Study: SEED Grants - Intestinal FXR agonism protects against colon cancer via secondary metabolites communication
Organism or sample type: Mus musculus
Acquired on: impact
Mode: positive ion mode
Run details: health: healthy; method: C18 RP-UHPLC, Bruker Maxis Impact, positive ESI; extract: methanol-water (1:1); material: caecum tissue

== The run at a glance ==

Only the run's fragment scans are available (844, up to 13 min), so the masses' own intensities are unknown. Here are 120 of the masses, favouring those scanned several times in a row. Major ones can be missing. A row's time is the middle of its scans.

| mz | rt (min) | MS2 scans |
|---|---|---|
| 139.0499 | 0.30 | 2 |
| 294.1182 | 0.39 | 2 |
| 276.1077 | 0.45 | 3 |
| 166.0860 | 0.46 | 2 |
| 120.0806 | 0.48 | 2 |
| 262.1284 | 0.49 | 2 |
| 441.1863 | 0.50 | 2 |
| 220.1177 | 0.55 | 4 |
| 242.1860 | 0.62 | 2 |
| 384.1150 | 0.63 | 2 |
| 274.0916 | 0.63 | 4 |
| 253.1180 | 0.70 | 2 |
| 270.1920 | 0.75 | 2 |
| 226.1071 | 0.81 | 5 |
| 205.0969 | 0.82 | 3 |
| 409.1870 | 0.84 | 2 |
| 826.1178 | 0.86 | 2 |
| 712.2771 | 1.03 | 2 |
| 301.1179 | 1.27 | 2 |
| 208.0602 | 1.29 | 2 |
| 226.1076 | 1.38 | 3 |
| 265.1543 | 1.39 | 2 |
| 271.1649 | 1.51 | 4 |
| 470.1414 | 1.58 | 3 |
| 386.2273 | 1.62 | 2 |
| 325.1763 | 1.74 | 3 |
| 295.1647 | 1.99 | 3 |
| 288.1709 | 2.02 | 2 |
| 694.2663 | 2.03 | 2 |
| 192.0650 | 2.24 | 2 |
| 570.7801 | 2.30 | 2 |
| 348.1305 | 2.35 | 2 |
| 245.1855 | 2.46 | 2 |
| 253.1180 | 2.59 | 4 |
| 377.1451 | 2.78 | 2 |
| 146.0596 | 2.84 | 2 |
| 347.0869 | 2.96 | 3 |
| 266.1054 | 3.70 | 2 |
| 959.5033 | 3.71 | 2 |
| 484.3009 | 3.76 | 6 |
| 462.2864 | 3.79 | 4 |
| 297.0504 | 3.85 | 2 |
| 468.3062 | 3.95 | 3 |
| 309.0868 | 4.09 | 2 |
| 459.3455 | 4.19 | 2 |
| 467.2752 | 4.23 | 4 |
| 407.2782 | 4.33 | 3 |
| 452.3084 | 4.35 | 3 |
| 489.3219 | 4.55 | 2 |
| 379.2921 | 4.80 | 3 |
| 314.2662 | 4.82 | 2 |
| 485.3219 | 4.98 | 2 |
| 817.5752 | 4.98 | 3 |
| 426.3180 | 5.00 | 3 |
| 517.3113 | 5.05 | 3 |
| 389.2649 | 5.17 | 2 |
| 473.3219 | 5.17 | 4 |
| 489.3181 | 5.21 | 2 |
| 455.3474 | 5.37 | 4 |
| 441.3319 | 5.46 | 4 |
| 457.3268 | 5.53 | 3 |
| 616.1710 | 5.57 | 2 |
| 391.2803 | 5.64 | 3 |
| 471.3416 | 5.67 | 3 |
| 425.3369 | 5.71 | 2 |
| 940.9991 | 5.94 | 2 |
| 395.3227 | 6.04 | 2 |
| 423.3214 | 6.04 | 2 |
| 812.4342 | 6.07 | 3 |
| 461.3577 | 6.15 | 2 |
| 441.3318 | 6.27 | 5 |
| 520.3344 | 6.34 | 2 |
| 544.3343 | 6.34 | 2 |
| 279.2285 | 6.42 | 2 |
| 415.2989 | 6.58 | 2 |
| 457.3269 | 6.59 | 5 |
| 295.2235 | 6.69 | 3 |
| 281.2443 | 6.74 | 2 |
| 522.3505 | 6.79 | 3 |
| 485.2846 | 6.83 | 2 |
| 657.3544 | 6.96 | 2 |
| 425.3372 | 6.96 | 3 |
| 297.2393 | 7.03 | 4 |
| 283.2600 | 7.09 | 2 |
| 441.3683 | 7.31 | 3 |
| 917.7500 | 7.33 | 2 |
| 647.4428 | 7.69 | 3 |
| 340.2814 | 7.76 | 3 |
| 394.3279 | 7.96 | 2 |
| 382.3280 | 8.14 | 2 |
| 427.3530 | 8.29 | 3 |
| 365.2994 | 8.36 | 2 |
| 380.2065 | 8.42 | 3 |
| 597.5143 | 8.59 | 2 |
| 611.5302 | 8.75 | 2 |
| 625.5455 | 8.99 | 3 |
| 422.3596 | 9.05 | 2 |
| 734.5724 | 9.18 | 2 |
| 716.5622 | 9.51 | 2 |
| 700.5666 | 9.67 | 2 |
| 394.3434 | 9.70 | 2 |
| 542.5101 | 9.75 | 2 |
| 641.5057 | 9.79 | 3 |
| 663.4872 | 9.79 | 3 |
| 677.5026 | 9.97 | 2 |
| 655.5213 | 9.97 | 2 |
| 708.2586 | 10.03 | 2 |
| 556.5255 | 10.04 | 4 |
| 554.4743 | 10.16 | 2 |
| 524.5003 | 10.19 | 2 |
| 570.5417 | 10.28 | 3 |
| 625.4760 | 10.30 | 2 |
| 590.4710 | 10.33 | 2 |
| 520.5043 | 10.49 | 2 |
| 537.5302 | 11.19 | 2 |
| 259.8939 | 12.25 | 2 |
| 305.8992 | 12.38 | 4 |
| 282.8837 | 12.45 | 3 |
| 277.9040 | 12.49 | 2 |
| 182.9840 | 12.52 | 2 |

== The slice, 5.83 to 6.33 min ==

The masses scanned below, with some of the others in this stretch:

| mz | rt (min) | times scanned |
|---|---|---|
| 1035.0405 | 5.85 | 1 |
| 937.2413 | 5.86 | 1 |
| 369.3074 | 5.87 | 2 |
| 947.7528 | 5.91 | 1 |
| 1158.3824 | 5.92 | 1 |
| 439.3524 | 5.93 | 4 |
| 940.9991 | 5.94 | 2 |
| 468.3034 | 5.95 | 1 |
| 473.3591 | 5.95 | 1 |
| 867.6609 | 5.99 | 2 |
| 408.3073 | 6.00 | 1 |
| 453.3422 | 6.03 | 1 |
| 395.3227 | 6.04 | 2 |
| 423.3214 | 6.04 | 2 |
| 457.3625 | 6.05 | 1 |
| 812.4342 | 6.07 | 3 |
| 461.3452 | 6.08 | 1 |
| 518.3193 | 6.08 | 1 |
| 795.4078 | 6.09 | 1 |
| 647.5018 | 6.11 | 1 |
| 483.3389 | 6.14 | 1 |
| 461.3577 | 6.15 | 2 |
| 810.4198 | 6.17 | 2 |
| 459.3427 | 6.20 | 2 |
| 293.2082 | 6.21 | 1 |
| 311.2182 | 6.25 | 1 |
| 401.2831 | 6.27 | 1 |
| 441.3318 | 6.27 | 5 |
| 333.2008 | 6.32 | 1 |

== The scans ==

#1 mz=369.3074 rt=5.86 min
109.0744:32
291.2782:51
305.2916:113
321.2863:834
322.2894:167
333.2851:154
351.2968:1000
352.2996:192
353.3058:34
Likely formula C21H40N2O3 ([M+H]+, ion C21H41N2O3+). Confidence 0.82.
Annotated peaks:
- m/z 291.2782 C19H35N2+ (loss of C2H6O3)
- m/z 305.2916 C20H37N2+ (loss of CH2O2 + H2O)
- m/z 321.2863 C20H37N2O+ (loss of CH4O2)
- m/z 333.2851 C21H37N2O+ (loss of 2 H2O)
- m/z 351.2968 C21H39N2O2+ (loss of H2O)

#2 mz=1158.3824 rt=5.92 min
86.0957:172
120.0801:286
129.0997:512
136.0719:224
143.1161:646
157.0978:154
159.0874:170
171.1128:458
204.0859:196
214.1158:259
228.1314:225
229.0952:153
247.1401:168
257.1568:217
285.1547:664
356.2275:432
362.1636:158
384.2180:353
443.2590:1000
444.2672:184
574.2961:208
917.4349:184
Low-mass fragments fit 86.0957 C5H12N+. Commonly read as 86.0957 (leucine or isoleucine immonium), though other structures fit. No formula scored well. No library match.

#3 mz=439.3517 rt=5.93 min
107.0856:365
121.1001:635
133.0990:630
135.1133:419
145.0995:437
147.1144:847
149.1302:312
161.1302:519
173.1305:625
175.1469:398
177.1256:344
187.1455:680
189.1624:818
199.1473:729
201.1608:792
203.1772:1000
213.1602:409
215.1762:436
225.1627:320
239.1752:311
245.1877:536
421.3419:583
Ion formula C30H47O2+; adduct and structure open. Confidence 0.94.
Annotated peaks:
- m/z 107.0856 C8H11+
- m/z 121.1001 C9H13+
- m/z 133.0990 C10H13+
- m/z 145.0995 C11H13+
- m/z 147.1144 C11H15+
- m/z 149.1302 C11H17+
- m/z 161.1302 C12H17+
- m/z 173.1305 C13H17+
- m/z 175.1469 C13H19+
- m/z 177.1256 C12H17O+
- m/z 187.1455 C14H19+
- m/z 189.1624 C14H21+
- m/z 199.1473 C15H19+
- m/z 201.1608 C15H21+
- m/z 203.1772 C15H23+
- m/z 215.1762 C16H23+
- m/z 225.1627 C17H21+
- m/z 245.1877 C17H25O+
- m/z 421.3419 C30H45O+ (loss of H2O)

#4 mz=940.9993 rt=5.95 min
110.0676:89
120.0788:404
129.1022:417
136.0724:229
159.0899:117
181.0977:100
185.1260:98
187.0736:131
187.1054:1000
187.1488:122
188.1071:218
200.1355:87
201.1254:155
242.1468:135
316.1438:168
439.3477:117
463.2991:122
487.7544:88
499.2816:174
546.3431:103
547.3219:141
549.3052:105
No formula scored well. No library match.

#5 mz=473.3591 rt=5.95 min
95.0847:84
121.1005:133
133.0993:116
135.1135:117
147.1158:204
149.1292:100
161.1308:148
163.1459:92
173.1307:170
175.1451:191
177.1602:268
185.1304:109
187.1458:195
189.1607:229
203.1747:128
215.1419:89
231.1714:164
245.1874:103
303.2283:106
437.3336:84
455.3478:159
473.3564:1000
Ion formula C30H49O4+; adduct and structure open. Confidence 0.99.
Annotated peaks:
- m/z 95.0847 C7H11+
- m/z 121.1005 C9H13+
- m/z 133.0993 C10H13+
- m/z 147.1158 C11H15+
- m/z 161.1308 C12H17+
- m/z 163.1459 C12H19+
- m/z 173.1307 C13H17+
- m/z 185.1304 C14H17+
- m/z 187.1458 C14H19+
- m/z 189.1607 C14H21+
- m/z 215.1419 C15H19O+
- m/z 231.1714 C16H23O+
- m/z 245.1874 C17H25O+
- m/z 303.2283 C20H31O2+
- m/z 455.3478 C30H47O3+ (loss of H2O)
- m/z 473.3564 precursor

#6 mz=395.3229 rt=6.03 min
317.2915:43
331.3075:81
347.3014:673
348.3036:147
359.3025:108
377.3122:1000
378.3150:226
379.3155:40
Likely formula C23H42N2O3 ([M+H]+, ion C23H43N2O3+). Confidence 0.98.
Annotated peaks:
- m/z 317.2915 C21H37N2+ (loss of C2H6O3)
- m/z 331.3075 C22H39N2+ (loss of CH2O2 + H2O)
- m/z 347.3014 C22H39N2O+ (loss of CH4O2)
- m/z 359.3025 C23H39N2O+ (loss of 2 H2O)
- m/z 377.3122 C23H41N2O2+ (loss of H2O)

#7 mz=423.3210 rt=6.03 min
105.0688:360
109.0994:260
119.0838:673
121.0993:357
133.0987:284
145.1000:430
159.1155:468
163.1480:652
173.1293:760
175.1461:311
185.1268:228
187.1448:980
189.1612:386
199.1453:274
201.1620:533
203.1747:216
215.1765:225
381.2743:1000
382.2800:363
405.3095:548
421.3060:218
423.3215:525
Ion formula probably C29H43O2+. This ion alone may not settle the call. Confidence 0.78.
Annotated peaks:
- m/z 105.0688 C8H9+
- m/z 109.0994 C8H13+
- m/z 119.0838 C9H11+
- m/z 121.0993 C9H13+
- m/z 133.0987 C10H13+
- m/z 145.1000 C11H13+
- m/z 159.1155 C12H15+
- m/z 163.1480 C12H19+
- m/z 175.1461 C13H19+
- m/z 189.1612 C14H21+
- m/z 199.1453 C15H19+
- m/z 201.1620 C15H21+
- m/z 215.1765 C16H23+
- m/z 381.2743 C26H37O2+ (loss of C3H6)
- m/z 405.3095 C29H41O+ (loss of H2O)
- m/z 423.3215 precursor

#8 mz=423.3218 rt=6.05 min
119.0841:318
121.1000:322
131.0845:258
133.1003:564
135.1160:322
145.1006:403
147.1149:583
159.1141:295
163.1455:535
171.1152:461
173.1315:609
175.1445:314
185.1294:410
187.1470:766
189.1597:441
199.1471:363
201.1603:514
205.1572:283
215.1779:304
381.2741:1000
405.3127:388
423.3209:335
Ion formula probably C29H43O2+. This ion alone may not settle the call. Confidence 0.71.
Annotated peaks:
- m/z 119.0841 C9H11+
- m/z 121.1000 C9H13+
- m/z 131.0845 C10H11+
- m/z 133.1003 C10H13+
- m/z 135.1160 C10H15+
- m/z 145.1006 C11H13+
- m/z 147.1149 C11H15+
- m/z 163.1455 C12H19+
- m/z 171.1152 C13H15+
- m/z 173.1315 C13H17+
- m/z 187.1470 C14H19+
- m/z 199.1471 C15H19+
- m/z 205.1572 C14H21O+
- m/z 215.1779 C16H23+
- m/z 381.2741 C26H37O2+ (loss of C3H6)
- m/z 405.3127 C29H41O+ (loss of H2O)
- m/z 423.3209 precursor

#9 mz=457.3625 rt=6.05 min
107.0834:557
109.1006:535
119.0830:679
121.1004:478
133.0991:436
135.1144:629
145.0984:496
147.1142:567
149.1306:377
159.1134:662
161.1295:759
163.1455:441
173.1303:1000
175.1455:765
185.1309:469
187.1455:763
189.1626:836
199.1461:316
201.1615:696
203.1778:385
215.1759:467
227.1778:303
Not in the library, but it fragments like Soyaspongenol C (CC1(C)C=CC2(C)CCC3(C)C(=CCC4C5(C)CCC(O)C(C)(CO)C5CCC43C)C2C1) offset by +15.9949 = +O. That gives C30H48O3 ([M+H]+). Suggests an extra oxygen (hydroxylated or oxidized form). Treat the relationship as a lead only.
Annotated peaks:
- m/z 107.0834 C8H11+
- m/z 109.1006 C8H13+
- m/z 121.1004 C9H13+
- m/z 133.0991 C10H13+
- m/z 135.1144 C10H15+
- m/z 149.1306 C11H17+
- m/z 163.1455 C12H19+
- m/z 173.1303 C13H17+
- m/z 175.1455 C13H19+
- m/z 187.1455 C14H19+
- m/z 189.1626 C14H21+
- m/z 199.1461 C15H19+
- m/z 201.1615 C15H21+
- m/z 203.1778 C15H23+
- m/z 215.1759 C16H23+
- m/z 227.1778 C17H23+

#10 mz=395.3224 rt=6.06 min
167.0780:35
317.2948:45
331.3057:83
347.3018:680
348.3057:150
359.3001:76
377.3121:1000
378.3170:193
Likely formula C23H42N2O3 ([M+H]+, ion C23H43N2O3+). Confidence 0.98.
Annotated peaks:
- m/z 317.2948 C21H37N2+ (loss of C2H6O3)
- m/z 347.3018 C22H39N2O+ (loss of CH4O2)
- m/z 359.3001 C23H39N2O+ (loss of 2 H2O)
- m/z 377.3121 C23H41N2O2+ (loss of H2O)

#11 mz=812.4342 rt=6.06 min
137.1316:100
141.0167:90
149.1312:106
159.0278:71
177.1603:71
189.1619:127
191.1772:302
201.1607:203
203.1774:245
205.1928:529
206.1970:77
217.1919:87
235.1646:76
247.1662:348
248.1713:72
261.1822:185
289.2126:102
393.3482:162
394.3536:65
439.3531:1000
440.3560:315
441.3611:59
Likely formula C41H62O15 ([M+NH4]+, ion C41H66NO15+). Confidence 0.92. Likely class: Prenol lipids.
Possible structures for C41H62O15 [M+NH4]+ (probability):
- Betavulgaroside IV, CC1(C)CCC2(C(=O)O)CCC3(C)C(=CCC4C5(C)CCC(OC6OC(C(=O)O)C(O)C(OC(OCC(=O)O)C(O)C(=O)O)C6O)C(C)(C)C5CCC43C)C2C1, p=48%
- CC1C(OC2OC(C(=O)O)C(O)C(O)C2OC2OC(C(=O)O)C(O)C(O)C2O)CCC2(C)C1CCC1(C)C2CC=C2C3CC(C)(C(=O)O)CCC3(C)CCC21C, p=9%
- not listed, p=43%
Annotated peaks:
- m/z 137.1316 C10H17+
- m/z 141.0167 C6H5O4+
- m/z 149.1312 C11H17+
- m/z 159.0278 C6H7O5+
- m/z 189.1619 C14H21+
- m/z 191.1772 C14H23+
- m/z 201.1607 C15H21+
- m/z 203.1774 C15H23+
- m/z 205.1928 C15H25+
- m/z 217.1919 C16H25+
- m/z 247.1662 C16H23O2+
- m/z 261.1822 C17H25O2+
- m/z 289.2126 C19H29O2+
- m/z 393.3482 C29H45+
- m/z 439.3531 C30H47O2+

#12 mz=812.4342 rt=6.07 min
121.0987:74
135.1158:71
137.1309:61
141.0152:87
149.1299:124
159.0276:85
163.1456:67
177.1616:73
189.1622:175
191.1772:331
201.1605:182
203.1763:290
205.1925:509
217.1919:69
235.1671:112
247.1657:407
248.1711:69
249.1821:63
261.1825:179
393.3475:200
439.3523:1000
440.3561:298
Likely formula C41H62O15 ([M+NH4]+, ion C41H66NO15+). Confidence 0.92. Likely class: Prenol lipids.
Possible structures for C41H62O15 [M+NH4]+ (probability):
- Betavulgaroside IV, CC1(C)CCC2(C(=O)O)CCC3(C)C(=CCC4C5(C)CCC(OC6OC(C(=O)O)C(O)C(OC(OCC(=O)O)C(O)C(=O)O)C6O)C(C)(C)C5CCC43C)C2C1, p=48%
- CC1C(OC2OC(C(=O)O)C(O)C(O)C2OC2OC(C(=O)O)C(O)C(O)C2O)CCC2(C)C1CCC1(C)C2CC=C2C3CC(C)(C(=O)O)CCC3(C)CCC21C, p=9%
- not listed, p=43%
Annotated peaks:
- m/z 121.0987 C9H13+
- m/z 135.1158 C10H15+
- m/z 137.1309 C10H17+
- m/z 149.1299 C11H17+
- m/z 159.0276 C6H7O5+
- m/z 163.1456 C12H19+
- m/z 177.1616 C13H21+
- m/z 189.1622 C14H21+
- m/z 191.1772 C14H23+
- m/z 201.1605 C15H21+
- m/z 203.1763 C15H23+
- m/z 205.1925 C15H25+
- m/z 217.1919 C16H25+
- m/z 235.1671 C15H23O2+
- m/z 247.1657 C16H23O2+
- m/z 249.1821 C16H25O2+
- m/z 261.1825 C17H25O2+
- m/z 393.3475 C29H45+
- m/z 439.3523 C30H47O2+

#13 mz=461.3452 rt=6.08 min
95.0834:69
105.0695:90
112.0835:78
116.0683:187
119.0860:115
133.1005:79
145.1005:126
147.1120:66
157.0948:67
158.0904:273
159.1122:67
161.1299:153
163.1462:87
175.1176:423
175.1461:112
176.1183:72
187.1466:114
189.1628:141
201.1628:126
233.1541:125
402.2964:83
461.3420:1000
Tentatively the lipid FA 20:4 amide of arginine (C26H44N4O3, [M+H]+). Confidence 0.59.
Annotated peaks:
- m/z 95.0834 C7H11+
- m/z 105.0695 C8H9+
- m/z 119.0860 C9H11+
- m/z 133.1005 C10H13+
- m/z 145.1005 C11H13+
- m/z 147.1120 C6H15N2O2+
- m/z 157.0948 C7H13N2O2+
- m/z 158.0904 C6H12N3O2+
- m/z 159.1122 C7H15N2O2+
- m/z 161.1299 C12H17+
- m/z 163.1462 C12H19+
- m/z 175.1176 C6H15N4O2+
- m/z 175.1461 C13H19+
- m/z 187.1466 C14H19+
- m/z 189.1628 C14H21+
- m/z 201.1628 C15H21+
- m/z 233.1541 C15H21O2+
- m/z 402.2964 C25H40NO3+ (loss of CH5N3)
- m/z 461.3420 precursor

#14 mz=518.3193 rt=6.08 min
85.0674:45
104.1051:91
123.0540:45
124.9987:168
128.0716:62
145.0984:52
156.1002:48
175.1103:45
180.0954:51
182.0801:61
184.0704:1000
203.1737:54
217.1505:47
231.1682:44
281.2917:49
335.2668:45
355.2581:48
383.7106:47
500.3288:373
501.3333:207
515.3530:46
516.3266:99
Lipid: LPC 18:3 (C26H48NO7P, [M+H]+).
Annotated peaks:
- m/z 104.1051 C5H14NO+
- m/z 124.9987 C2H6O4P+
- m/z 128.0716 C6H10NO2+
- m/z 156.1002 C8H14NO2+
- m/z 175.1103 C12H15O+
- m/z 182.0801 C9H12NO3+
- m/z 184.0704 C5H15NO4P+
- m/z 335.2668 C18H40O3P+

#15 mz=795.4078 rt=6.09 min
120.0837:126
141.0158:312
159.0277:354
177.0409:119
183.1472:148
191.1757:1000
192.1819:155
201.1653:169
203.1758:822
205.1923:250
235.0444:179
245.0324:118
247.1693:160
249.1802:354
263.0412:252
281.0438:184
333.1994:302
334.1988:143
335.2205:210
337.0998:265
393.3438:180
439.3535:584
Elutes with scan 11, and the two masses fit one molecule, C41H62O15, as [M+NH4]+ there and [M+H]+ here. That would make the ion C41H63O15+.

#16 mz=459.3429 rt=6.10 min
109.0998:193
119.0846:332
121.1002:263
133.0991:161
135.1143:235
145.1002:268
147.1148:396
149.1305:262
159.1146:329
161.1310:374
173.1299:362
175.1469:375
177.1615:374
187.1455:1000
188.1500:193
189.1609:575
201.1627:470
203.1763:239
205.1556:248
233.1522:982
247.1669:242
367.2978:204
Likely formula C29H46O4 ([M+H]+, ion C29H47O4+). Confidence 0.97. Likely class: Prenol lipids.
Annotated peaks:
- m/z 109.0998 C8H13+
- m/z 119.0846 C9H11+
- m/z 121.1002 C9H13+
- m/z 133.0991 C10H13+
- m/z 145.1002 C11H13+
- m/z 147.1148 C11H15+
- m/z 149.1305 C11H17+
- m/z 159.1146 C12H15+
- m/z 161.1310 C12H17+
- m/z 173.1299 C13H17+
- m/z 175.1469 C13H19+
- m/z 177.1615 C13H21+
- m/z 187.1455 C14H19+
- m/z 189.1609 C14H21+
- m/z 201.1627 C15H21+
- m/z 203.1763 C15H23+
- m/z 205.1556 C14H21O+
- m/z 233.1522 C15H21O2+
- m/z 247.1669 C16H23O2+
- m/z 367.2978 C26H39O+ (loss of C3H8O3)

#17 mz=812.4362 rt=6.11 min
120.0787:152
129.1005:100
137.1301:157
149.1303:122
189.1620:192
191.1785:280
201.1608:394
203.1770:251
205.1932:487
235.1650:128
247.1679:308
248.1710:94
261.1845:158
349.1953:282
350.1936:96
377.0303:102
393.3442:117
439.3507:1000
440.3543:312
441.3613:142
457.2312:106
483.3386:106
Likely formula C41H62O15 ([M+NH4]+, ion C41H66NO15+). Confidence 0.89. Likely class: Prenol lipids.
Possible structures for C41H62O15 [M+NH4]+ (probability):
- Betavulgaroside IV, CC1(C)CCC2(C(=O)O)CCC3(C)C(=CCC4C5(C)CCC(OC6OC(C(=O)O)C(O)C(OC(OCC(=O)O)C(O)C(=O)O)C6O)C(C)(C)C5CCC43C)C2C1, p=48%
- CC1C(OC2OC(C(=O)O)C(O)C(O)C2OC2OC(C(=O)O)C(O)C(O)C2O)CCC2(C)C1CCC1(C)C2CC=C2C3CC(C)(C(=O)O)CCC3(C)CCC21C, p=9%
- not listed, p=43%
Annotated peaks:
- m/z 137.1301 C10H17+
- m/z 149.1303 C11H17+
- m/z 189.1620 C14H21+
- m/z 191.1785 C14H23+
- m/z 201.1608 C15H21+
- m/z 203.1770 C15H23+
- m/z 205.1932 C15H25+
- m/z 247.1679 C16H23O2+
- m/z 261.1845 C17H25O2+
- m/z 350.1936 C19H28NO5+
- m/z 439.3507 C30H47O2+
- m/z 457.2312 C19H37O12+

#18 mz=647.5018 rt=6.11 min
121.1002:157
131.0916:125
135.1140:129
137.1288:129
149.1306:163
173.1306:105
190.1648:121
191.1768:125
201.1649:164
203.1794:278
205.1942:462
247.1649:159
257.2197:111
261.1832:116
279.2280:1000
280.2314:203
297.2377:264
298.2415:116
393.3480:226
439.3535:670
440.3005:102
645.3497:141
Ion formula probably C36H71O9+. This scan alone may not settle the call. Confidence 0.78.
Possible structures for C36H70O9 [M+H]+ (probability):
- O=C(O)CCCCCCCC(O)C(O)CCCCCCCCOC(=O)CCCCCCCC(O)C(O)CCCCCCCCO, p=11%
- 1-(O-glucopyranosyl)-27-keto-(1,3R,29R)-triacontanetriol, CC(O)CC(=O)CCCCCCCCCCCCCCCCCCCCCCCC(O)CCOC1OC(CO)C(O)C(O)C1O, p=5%
- not listed, p=84%
Annotated peaks:
- m/z 121.1002 C9H13+
- m/z 149.1306 C11H17+
- m/z 173.1306 C13H17+
- m/z 191.1768 C14H23+
- m/z 201.1649 C15H21+
- m/z 203.1794 C15H23+
- m/z 205.1942 C15H25+
- m/z 261.1832 C17H25O2+
- m/z 279.2280 C18H31O2+
- m/z 297.2377 C18H33O3+

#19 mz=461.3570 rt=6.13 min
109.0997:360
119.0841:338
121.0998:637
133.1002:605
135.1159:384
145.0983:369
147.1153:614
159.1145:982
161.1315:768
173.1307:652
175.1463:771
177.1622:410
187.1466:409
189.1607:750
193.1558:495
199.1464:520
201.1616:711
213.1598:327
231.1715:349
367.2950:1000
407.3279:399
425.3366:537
Likely formula C29H48O4 ([M+H]+, ion C29H49O4+). Confidence 0.76.
Annotated peaks:
- m/z 109.0997 C8H13+
- m/z 119.0841 C9H11+
- m/z 121.0998 C9H13+
- m/z 133.1002 C10H13+
- m/z 135.1159 C10H15+
- m/z 147.1153 C11H15+
- m/z 159.1145 C12H15+
- m/z 161.1315 C12H17+
- m/z 173.1307 C13H17+
- m/z 175.1463 C13H19+
- m/z 177.1622 C13H21+
- m/z 187.1466 C14H19+
- m/z 189.1607 C14H21+
- m/z 193.1558 C13H21O+
- m/z 199.1464 C15H19+
- m/z 201.1616 C15H21+
- m/z 231.1715 C16H23O+
- m/z 367.2950 C26H39O+
- m/z 407.3279 C29H43O+ (loss of 3 H2O)
- m/z 425.3366 C29H45O2+ (loss of 2 H2O)

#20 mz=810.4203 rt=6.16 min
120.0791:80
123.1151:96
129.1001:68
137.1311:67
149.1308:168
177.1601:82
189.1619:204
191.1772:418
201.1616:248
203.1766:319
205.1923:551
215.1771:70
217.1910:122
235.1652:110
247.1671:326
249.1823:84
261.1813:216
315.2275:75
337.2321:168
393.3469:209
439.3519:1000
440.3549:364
Ion formula probably C41H64NO15+. Confidence 0.62.
Annotated peaks:
- m/z 123.1151 C9H15+
- m/z 137.1311 C10H17+
- m/z 149.1308 C11H17+
- m/z 189.1619 C14H21+
- m/z 191.1772 C14H23+
- m/z 201.1616 C15H21+
- m/z 203.1766 C15H23+
- m/z 205.1923 C15H25+
- m/z 215.1771 C16H23+
- m/z 247.1671 C16H23O2+
- m/z 249.1823 C16H25O2+
- m/z 261.1813 C17H25O2+
- m/z 315.2275 C21H31O2+
- m/z 337.2321 C20H33O4+
- m/z 393.3469 C29H45+
- m/z 439.3519 C30H47O2+

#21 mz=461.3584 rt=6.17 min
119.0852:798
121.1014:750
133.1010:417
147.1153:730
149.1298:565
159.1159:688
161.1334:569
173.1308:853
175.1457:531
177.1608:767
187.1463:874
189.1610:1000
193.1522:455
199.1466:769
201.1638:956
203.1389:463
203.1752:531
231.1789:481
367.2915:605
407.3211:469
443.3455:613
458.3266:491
Ion formula probably C29H49O4+. Confidence 0.80.
Annotated peaks:
- m/z 119.0852 C9H11+
- m/z 121.1014 C9H13+
- m/z 133.1010 C10H13+
- m/z 147.1153 C11H15+
- m/z 159.1159 C12H15+
- m/z 161.1334 C12H17+
- m/z 173.1308 C13H17+
- m/z 175.1457 C13H19+
- m/z 187.1463 C14H19+
- m/z 189.1610 C14H21+
- m/z 199.1466 C15H19+
- m/z 201.1638 C15H21+
- m/z 443.3455 C29H47O3+ (loss of H2O)

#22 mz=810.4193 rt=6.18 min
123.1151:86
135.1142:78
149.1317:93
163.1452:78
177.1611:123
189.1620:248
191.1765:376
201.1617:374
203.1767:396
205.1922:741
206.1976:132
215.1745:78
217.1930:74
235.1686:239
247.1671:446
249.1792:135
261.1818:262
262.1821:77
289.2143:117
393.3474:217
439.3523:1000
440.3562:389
Ion formula probably C41H64NO15+. Confidence 0.62.
Possible structures for C41H60O15 [M+NH4]+ (probability):
- Betavulgaroside II, CC1(C)CCC2(C(=O)O)CCC3(C)C(=CCC4C5(C)CCC(OC6OC(C(=O)O)C7OC(O)(C(=O)O)C(OCC(=O)O)OC7C6O)C(C)(C)C5CCC43C)C2C1, p=19%
- CC1(C)CCC2(C(=O)OC3OC(C(=O)O)C(O)C(O)C3O)CCC3(C)C(=CCC4C5(C)CCC(OC6OC(C(=O)O)C(=O)OC6O)C(C)(C)C5CCC43C)C2C1 (in silico), p=3%
- not listed, p=78%
Annotated peaks:
- m/z 123.1151 C9H15+
- m/z 149.1317 C11H17+
- m/z 177.1611 C13H21+
- m/z 189.1620 C14H21+
- m/z 191.1765 C14H23+
- m/z 201.1617 C15H21+
- m/z 203.1767 C15H23+
- m/z 205.1922 C15H25+
- m/z 217.1930 C16H25+
- m/z 235.1686 C15H23O2+
- m/z 247.1671 C16H23O2+
- m/z 261.1818 C17H25O2+
- m/z 262.1821 C16H24NO2+
- m/z 289.2143 C19H29O2+
- m/z 393.3474 C29H45+
- m/z 439.3523 C30H47O2+

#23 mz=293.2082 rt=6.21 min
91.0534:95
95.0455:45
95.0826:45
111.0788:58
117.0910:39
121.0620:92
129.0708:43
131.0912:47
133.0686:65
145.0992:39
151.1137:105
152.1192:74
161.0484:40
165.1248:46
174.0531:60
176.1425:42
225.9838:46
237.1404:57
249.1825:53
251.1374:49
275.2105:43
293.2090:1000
Ion formula C18H29O3+; adduct and structure open. This scan alone may not settle the call.

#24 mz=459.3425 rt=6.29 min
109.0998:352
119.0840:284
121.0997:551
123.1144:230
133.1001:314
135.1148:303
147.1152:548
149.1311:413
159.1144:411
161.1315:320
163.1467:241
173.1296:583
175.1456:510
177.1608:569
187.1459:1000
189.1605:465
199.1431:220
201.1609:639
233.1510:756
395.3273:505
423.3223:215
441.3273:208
Likely formula C29H46O4 ([M+H]+, ion C29H47O4+). Confidence 0.97. Likely class: Prenol lipids.
Annotated peaks:
- m/z 109.0998 C8H13+
- m/z 119.0840 C9H11+
- m/z 121.0997 C9H13+
- m/z 123.1144 C9H15+
- m/z 133.1001 C10H13+
- m/z 135.1148 C10H15+
- m/z 147.1152 C11H15+
- m/z 149.1311 C11H17+
- m/z 159.1144 C12H15+
- m/z 161.1315 C12H17+
- m/z 163.1467 C12H19+
- m/z 173.1296 C13H17+
- m/z 175.1456 C13H19+
- m/z 187.1459 C14H19+
- m/z 201.1609 C15H21+
- m/z 233.1510 C15H21O2+
- m/z 395.3273 C28H43O+ (loss of CH2O2 + H2O)
- m/z 423.3223 C29H43O2+ (loss of 2 H2O)

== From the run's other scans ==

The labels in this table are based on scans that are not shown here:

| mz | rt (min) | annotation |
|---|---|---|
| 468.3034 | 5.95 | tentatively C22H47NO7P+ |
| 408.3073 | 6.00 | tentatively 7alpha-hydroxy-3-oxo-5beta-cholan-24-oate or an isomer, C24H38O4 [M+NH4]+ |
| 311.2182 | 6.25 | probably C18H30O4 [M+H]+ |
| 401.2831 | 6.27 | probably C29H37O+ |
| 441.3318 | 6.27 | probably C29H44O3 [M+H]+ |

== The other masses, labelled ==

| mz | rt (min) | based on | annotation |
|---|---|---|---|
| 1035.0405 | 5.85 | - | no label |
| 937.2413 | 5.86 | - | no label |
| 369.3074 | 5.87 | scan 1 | probably C21H40N2O3 [M+H]+ |
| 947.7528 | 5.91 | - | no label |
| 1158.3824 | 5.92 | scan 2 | no label |
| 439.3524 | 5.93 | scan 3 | C30H47O2+ |
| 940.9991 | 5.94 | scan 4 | no label |
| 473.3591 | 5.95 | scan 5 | C30H49O4+ |
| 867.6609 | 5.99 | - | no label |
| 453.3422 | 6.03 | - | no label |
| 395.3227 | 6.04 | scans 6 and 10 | probably C23H42N2O3 [M+H]+ |
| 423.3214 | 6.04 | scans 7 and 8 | tentatively C29H43O2+ |
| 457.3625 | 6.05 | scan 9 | probably C30H48O3 [M+H]+ |
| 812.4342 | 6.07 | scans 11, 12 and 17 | probably C41H62O15 [M+NH4]+ |
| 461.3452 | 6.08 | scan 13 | tentatively FA 20:4 amide of arginine, C26H44N4O3 [M+H]+ |
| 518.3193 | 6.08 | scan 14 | LPC 18:3, C26H48NO7P [M+H]+ |
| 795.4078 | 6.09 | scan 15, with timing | probably [M+H]+ of the molecule that gives 812.4342 (C41H62O15) |
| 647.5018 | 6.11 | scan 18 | tentatively C36H71O9+ |
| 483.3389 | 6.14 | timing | probably [M+Na]+ of the molecule that gives 461.3577 (C29H48O4) |
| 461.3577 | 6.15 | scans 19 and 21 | probably C29H48O4 [M+H]+ |
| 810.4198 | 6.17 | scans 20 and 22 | tentatively C41H64NO15+ |
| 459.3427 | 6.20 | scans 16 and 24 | probably C29H46O4 [M+H]+ |
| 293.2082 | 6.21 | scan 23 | probably C18H29O3+ |
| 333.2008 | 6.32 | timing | probably [M+Na]+ of the molecule that gives 311.2182 (C18H30O4) |

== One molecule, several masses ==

- At 6.07 min, 2 masses probably come from one molecule, C41H62O15: 812.4342 [M+NH4]+ and 795.4078 [M+H]+.
- At 6.15 min, 2 masses probably come from one molecule, C29H48O4: 461.3577 [M+H]+ and 483.3389 [M+Na]+.
- At 6.25 min, 2 masses probably come from one molecule, C18H30O4: 311.2182 [M+H]+ and 333.2008 [M+Na]+.